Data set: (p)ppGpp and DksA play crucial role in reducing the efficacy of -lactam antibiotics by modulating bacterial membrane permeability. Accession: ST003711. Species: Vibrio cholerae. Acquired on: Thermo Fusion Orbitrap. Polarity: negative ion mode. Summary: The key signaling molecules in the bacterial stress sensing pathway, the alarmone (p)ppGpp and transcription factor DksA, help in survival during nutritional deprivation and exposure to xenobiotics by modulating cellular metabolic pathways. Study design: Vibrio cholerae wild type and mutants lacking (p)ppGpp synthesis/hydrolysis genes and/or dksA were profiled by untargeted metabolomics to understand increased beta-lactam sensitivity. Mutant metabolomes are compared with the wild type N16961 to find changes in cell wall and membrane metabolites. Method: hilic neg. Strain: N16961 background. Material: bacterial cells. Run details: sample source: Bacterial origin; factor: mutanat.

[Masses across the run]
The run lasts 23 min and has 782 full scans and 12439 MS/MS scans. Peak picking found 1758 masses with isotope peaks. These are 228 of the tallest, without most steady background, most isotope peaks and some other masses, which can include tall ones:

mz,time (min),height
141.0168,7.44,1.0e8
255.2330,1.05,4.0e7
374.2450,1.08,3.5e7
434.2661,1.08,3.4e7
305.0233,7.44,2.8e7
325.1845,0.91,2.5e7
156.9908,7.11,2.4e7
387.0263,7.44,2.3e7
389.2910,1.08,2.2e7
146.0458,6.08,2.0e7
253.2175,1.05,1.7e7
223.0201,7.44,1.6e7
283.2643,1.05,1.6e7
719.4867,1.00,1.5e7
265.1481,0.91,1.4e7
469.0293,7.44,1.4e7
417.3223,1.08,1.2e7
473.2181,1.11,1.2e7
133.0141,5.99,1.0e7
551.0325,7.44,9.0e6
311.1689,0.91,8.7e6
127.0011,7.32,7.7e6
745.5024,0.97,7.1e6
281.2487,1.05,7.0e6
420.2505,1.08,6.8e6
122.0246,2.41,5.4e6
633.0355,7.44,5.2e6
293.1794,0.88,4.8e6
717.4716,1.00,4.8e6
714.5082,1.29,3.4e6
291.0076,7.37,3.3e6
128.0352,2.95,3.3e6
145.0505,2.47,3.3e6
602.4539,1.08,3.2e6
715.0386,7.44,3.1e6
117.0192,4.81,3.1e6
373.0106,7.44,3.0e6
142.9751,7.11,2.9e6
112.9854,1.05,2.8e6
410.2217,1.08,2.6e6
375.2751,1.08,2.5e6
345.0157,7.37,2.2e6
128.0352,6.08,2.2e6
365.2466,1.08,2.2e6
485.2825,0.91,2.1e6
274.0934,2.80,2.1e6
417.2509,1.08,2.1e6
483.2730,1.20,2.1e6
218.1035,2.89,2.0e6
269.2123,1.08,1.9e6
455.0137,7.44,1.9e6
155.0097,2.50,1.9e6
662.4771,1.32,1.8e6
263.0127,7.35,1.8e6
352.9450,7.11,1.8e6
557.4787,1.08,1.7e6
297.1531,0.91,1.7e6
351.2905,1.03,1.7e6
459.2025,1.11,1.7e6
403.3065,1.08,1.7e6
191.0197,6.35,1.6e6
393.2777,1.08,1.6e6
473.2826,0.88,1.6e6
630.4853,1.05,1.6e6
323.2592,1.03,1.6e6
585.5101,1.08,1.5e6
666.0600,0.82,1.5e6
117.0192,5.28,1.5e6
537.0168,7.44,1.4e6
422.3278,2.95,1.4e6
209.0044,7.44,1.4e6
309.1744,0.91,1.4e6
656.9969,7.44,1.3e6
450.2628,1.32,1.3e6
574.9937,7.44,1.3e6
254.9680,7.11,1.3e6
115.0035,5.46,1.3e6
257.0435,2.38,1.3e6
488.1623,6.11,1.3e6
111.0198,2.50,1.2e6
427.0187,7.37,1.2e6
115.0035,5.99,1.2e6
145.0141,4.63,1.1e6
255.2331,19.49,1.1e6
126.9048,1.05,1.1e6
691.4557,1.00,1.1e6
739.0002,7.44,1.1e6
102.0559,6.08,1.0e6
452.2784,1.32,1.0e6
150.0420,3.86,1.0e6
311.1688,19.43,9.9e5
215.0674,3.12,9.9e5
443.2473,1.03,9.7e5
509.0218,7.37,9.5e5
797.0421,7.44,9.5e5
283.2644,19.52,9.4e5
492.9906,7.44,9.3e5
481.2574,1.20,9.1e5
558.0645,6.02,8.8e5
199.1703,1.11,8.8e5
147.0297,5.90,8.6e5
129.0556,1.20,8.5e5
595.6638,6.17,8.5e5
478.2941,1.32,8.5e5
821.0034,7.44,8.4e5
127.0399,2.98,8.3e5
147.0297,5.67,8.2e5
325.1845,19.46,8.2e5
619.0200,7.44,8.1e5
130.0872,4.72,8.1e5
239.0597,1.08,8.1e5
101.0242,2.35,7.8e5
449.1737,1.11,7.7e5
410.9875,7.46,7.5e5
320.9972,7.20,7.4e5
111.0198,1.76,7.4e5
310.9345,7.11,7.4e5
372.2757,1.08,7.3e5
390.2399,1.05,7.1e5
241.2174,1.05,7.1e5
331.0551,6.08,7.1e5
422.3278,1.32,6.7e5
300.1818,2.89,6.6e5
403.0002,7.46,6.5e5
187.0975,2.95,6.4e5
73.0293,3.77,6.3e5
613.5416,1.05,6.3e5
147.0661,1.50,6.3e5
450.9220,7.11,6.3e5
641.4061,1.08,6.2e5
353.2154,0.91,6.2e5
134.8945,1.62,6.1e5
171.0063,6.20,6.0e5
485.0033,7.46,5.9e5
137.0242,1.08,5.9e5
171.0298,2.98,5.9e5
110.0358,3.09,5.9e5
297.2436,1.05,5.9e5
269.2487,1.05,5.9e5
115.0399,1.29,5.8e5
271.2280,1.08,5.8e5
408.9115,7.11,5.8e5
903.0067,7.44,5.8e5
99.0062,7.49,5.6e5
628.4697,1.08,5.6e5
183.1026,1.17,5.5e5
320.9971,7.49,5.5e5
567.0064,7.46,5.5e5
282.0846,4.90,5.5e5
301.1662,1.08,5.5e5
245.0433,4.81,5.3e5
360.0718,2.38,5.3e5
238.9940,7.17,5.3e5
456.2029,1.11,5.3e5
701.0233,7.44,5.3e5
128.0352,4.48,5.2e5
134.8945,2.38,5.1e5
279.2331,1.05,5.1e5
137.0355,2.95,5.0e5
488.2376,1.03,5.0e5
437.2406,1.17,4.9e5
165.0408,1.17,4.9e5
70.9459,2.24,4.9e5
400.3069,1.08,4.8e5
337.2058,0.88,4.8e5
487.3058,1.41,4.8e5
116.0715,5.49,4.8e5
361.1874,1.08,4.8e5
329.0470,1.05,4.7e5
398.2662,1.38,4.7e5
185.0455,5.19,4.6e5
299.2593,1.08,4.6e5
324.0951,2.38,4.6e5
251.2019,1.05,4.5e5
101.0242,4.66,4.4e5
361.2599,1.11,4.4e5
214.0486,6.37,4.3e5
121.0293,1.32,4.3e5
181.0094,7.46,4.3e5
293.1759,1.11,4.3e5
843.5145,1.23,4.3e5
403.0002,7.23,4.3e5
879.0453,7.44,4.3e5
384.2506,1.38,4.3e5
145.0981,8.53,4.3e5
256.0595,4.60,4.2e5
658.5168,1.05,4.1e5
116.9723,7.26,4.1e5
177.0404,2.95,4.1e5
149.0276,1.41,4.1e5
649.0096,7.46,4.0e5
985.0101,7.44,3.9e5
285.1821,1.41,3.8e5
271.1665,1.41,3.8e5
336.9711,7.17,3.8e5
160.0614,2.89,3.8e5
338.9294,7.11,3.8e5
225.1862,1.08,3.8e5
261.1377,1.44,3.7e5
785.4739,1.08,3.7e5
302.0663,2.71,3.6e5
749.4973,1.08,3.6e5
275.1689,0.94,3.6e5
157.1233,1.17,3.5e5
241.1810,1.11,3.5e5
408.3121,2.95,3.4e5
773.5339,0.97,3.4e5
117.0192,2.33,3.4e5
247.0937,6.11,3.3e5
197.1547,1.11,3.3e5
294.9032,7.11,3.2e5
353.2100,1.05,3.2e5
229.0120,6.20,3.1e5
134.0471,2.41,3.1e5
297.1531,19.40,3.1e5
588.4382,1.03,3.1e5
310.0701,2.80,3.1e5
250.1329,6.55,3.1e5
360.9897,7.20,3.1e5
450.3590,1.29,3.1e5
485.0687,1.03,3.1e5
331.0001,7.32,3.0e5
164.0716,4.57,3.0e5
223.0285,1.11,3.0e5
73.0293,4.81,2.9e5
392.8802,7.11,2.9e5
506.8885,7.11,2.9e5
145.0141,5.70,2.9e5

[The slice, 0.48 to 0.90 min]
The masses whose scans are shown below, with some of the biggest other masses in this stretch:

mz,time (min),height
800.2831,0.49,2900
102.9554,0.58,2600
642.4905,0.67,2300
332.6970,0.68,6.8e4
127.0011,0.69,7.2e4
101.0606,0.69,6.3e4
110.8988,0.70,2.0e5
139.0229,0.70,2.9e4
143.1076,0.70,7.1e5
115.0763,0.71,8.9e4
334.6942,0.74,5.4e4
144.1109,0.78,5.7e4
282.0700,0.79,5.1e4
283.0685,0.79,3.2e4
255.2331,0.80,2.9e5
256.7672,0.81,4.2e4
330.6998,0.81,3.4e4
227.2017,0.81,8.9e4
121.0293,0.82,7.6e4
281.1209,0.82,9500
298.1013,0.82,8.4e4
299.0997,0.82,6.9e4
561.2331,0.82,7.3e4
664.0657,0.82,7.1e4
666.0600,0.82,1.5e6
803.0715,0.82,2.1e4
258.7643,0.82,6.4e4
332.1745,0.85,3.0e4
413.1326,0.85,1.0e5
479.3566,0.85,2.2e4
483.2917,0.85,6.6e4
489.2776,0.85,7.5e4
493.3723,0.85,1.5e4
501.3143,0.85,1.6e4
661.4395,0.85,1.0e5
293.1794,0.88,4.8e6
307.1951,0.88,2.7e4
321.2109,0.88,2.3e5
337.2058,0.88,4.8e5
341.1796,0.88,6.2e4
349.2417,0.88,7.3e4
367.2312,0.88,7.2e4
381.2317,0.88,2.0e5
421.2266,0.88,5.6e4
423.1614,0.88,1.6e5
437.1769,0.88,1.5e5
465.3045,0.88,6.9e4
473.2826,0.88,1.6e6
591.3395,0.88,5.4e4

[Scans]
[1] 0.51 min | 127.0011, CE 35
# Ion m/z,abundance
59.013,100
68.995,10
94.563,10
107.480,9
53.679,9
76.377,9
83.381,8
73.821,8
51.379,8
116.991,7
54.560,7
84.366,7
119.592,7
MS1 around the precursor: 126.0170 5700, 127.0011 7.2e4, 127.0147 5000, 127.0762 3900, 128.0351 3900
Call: Ion formula probably C3H2F3O2-. This scan alone may not settle the call. Much of the strong signal is not assigned to this ion.

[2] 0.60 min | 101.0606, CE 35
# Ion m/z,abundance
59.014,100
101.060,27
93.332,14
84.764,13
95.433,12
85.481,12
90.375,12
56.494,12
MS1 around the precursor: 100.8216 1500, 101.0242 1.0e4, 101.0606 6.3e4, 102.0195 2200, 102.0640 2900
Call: Likely formula C5H10O2 ([M-H]-, ion C5H9O2-). This scan alone may not settle the call. Estimated probability 0.74.
Peak assignments: m/z 101.060 C5H9O2- (precursor) | m/z 59.014 C2H3O2- loss of C3H6

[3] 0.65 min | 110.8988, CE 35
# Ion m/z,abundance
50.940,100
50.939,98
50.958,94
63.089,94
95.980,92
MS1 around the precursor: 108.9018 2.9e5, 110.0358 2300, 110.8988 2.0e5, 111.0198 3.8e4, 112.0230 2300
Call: Likely inorganic or metal-containing ion. Estimated probability 0.65.

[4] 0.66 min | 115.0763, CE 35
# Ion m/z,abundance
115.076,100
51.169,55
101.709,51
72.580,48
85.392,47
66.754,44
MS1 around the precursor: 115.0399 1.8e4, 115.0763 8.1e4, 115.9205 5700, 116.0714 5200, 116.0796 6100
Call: Ion formula probably C6H11O2-. This scan alone may not settle the call. Much of the strong signal is not assigned to this ion.

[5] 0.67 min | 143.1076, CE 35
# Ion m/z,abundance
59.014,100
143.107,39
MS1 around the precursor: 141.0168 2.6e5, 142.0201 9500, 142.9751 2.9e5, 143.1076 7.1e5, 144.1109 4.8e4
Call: Likely formula C8H16O2 ([M-H]-, ion C8H15O2-). This scan alone may not settle the call. Estimated probability 0.75.
Chance of each structure for C8H16O2 [M-H]-: Hexyl acetate, CCCCCCOC(C)=O, p=22% | none of these, p=78%
Peak assignments: m/z 143.107 C8H15O2- (precursor) | m/z 59.014 C2H3O2- loss of C6H12

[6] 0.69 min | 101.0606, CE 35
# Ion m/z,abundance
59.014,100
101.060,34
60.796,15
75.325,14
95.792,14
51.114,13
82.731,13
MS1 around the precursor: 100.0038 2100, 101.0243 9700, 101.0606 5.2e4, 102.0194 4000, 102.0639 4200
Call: Likely formula C5H10O2 ([M-H]-, ion C5H9O2-). This scan alone may not settle the call. Estimated probability 0.72.
Peak assignments: m/z 101.060 C5H9O2- (precursor) | m/z 59.014 C2H3O2- loss of C3H6

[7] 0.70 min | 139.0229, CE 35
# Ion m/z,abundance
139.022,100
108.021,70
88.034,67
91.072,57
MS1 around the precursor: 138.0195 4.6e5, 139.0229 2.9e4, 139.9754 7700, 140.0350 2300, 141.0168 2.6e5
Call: Ion formula C6H4NO3-; adduct and structure open. What was isolated is the M+1 isotope of that ion.

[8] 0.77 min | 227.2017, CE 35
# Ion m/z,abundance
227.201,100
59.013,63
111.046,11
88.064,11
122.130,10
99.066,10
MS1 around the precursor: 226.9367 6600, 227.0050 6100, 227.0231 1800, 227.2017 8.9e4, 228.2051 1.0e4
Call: Likely formula C14H28O2 ([M-H]-, ion C14H27O2-). Estimated probability 0.73.
Chance of each structure for C14H28O2 [M-H]-: Dodecyl acetate, CCCCCCCCCCCCOC(C)=O, p=25% | dodecan-6-yl acetate, CCCCCCC(CCCCC)OC(C)=O, p=3% | none of these, p=72%
Peak assignments: m/z 227.201 C14H27O2- (precursor) | m/z 59.013 C2H3O2-

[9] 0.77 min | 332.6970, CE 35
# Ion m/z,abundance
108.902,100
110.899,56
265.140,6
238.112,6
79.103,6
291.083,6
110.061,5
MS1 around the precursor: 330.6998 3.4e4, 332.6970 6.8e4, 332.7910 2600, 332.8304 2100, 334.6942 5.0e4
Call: Likely inorganic or metal-containing ion. This scan alone may not settle the call. Estimated probability 0.78.

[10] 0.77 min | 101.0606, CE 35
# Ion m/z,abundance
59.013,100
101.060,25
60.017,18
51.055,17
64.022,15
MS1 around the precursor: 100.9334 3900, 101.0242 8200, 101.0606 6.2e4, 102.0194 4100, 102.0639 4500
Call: Ion formula probably C5H9O2-. Estimated probability 0.66.
Chance of each structure for C5H10O2 [M-H]-: Isopropyl acetate, CC(=O)OC(C)C, p=19% | Propyl acetate, CCCOC(C)=O, p=6% | Methyl butyrate, CCCC(=O)OC, p=3% | none of these, p=72%
Peak assignments: m/z 101.060 C5H9O2- (precursor) | m/z 59.013 C2H3O2- loss of C3H6

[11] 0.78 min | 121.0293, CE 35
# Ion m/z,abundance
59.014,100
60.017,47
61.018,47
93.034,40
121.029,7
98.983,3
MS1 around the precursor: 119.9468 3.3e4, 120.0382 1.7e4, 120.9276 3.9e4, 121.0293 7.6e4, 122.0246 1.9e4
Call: Likely formula C7H6O2 ([M-H]-, ion C7H5O2-).

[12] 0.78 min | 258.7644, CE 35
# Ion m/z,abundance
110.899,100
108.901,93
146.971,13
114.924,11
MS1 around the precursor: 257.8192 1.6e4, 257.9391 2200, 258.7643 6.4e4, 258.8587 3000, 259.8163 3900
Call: Likely inorganic or metal-containing ion. Estimated probability 0.65.

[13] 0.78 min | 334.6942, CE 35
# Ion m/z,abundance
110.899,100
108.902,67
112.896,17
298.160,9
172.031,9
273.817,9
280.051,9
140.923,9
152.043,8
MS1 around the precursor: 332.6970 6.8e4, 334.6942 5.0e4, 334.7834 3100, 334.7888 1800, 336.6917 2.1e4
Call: Likely inorganic or metal-containing ion. Estimated probability 0.80.

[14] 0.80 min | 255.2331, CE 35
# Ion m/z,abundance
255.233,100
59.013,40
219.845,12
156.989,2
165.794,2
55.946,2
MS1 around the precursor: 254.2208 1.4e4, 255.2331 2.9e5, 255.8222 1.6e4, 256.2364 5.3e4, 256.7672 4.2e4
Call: [M-H]- of C16H32O2; a weak lead is Palmitic acid, CCCCCCCCCCCCCCCC(=O)O or something close to it. Estimated probability 0.54.
Chance of each structure for C16H32O2 [M-H]-: Palmitic acid, CCCCCCCCCCCCCCCC(=O)O, p=27% | none of these, p=73%
Peak assignments: m/z 255.233 C16H31O2- (precursor) | m/z 59.013 C2H3O2-

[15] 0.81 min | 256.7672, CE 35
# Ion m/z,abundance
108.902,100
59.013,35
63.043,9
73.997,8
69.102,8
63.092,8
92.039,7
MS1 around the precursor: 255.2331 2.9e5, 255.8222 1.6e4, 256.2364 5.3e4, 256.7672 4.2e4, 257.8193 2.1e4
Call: Likely inorganic or metal-containing ion. This scan alone may not settle the call. Estimated probability 0.78. The spectrum may be mixed.

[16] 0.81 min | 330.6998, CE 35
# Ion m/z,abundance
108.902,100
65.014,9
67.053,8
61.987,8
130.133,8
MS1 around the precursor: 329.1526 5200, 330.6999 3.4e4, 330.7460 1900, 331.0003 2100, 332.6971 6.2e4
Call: Likely inorganic or metal-containing ion. This scan alone may not settle the call. Estimated probability 0.78.

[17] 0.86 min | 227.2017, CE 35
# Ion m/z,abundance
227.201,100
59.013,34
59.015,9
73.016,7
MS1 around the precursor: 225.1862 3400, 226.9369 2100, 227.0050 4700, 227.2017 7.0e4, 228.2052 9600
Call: Likely formula C14H28O2 ([M-H]-, ion C14H27O2-). Estimated probability 0.74.
Chance of each structure for C14H28O2 [M-H]-: Dodecyl acetate, CCCCCCCCCCCCOC(C)=O, p=25% | dodecan-6-yl acetate, CCCCCCC(CCCCC)OC(C)=O, p=4% | 10-methylundecyl acetate, CC(=O)OCCCCCCCCCC(C)C, p=3% | none of these, p=68%
Peak assignments: m/z 227.201 C14H27O2- (precursor) | m/z 59.013 C2H3O2-

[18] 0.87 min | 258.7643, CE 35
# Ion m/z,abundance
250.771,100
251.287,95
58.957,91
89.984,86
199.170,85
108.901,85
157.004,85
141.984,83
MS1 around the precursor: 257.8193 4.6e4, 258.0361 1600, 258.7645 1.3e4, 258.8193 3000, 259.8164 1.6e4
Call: Likely inorganic or metal-containing ion. Estimated probability 0.65.

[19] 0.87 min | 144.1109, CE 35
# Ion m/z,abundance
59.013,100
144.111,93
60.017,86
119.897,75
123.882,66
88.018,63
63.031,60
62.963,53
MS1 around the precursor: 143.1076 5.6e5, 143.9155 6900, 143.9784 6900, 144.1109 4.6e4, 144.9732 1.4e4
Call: Ion formula probably C8H15O2-. What was isolated is the M+1 isotope of that ion.

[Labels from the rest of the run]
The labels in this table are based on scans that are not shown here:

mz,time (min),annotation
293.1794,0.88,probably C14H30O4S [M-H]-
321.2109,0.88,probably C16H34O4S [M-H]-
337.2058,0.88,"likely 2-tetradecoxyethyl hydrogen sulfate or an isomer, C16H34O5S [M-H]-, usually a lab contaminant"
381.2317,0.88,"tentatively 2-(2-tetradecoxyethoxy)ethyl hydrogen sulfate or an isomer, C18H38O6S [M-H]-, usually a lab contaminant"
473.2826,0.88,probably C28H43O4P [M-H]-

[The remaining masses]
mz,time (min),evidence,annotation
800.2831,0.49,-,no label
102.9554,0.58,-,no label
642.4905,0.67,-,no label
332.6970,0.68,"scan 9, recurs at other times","probably an inorganic or metal-containing ion (perhaps background, or a peak's tail)"
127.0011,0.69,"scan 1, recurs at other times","tentatively C3H2F3O2- (the spectrum may be mixed) (perhaps background, or a peak's tail)"
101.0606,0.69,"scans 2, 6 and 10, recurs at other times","probably C5H10O2 [M-H]- (perhaps background, or a peak's tail)"
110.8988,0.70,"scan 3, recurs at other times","probably an inorganic or metal-containing ion (perhaps background, or a peak's tail)"
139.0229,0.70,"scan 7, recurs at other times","perhaps an isotope peak of C6H4NO3- (perhaps background, or a peak's tail)"
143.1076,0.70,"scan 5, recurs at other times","probably C8H16O2 [M-H]- (perhaps background, or a peak's tail)"
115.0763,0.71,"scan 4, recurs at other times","tentatively C6H11O2- (the spectrum may be mixed) (perhaps background, or a peak's tail)"
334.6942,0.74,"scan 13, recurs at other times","probably an inorganic or metal-containing ion (perhaps background, or a peak's tail)"
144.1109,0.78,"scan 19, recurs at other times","perhaps an isotope peak of C8H15O2- (perhaps background, or a peak's tail)"
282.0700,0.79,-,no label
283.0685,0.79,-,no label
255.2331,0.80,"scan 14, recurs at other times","tentatively Palmitic acid or an isomer, C16H32O2 [M-H]- (perhaps background, or a peak's tail)"
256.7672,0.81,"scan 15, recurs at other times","probably an inorganic or metal-containing ion (perhaps background, or a peak's tail)"
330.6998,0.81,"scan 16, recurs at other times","probably an inorganic or metal-containing ion (perhaps background, or a peak's tail)"
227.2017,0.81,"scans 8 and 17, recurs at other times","probably C14H28O2 [M-H]- (perhaps background, or a peak's tail)"
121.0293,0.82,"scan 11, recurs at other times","probably C7H6O2 [M-H]- (perhaps background, or a peak's tail)"
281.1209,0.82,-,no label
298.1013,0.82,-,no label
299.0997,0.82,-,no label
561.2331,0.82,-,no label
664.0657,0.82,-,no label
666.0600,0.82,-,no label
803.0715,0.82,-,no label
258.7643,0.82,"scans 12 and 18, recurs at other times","probably an inorganic or metal-containing ion (perhaps background, or a peak's tail)"
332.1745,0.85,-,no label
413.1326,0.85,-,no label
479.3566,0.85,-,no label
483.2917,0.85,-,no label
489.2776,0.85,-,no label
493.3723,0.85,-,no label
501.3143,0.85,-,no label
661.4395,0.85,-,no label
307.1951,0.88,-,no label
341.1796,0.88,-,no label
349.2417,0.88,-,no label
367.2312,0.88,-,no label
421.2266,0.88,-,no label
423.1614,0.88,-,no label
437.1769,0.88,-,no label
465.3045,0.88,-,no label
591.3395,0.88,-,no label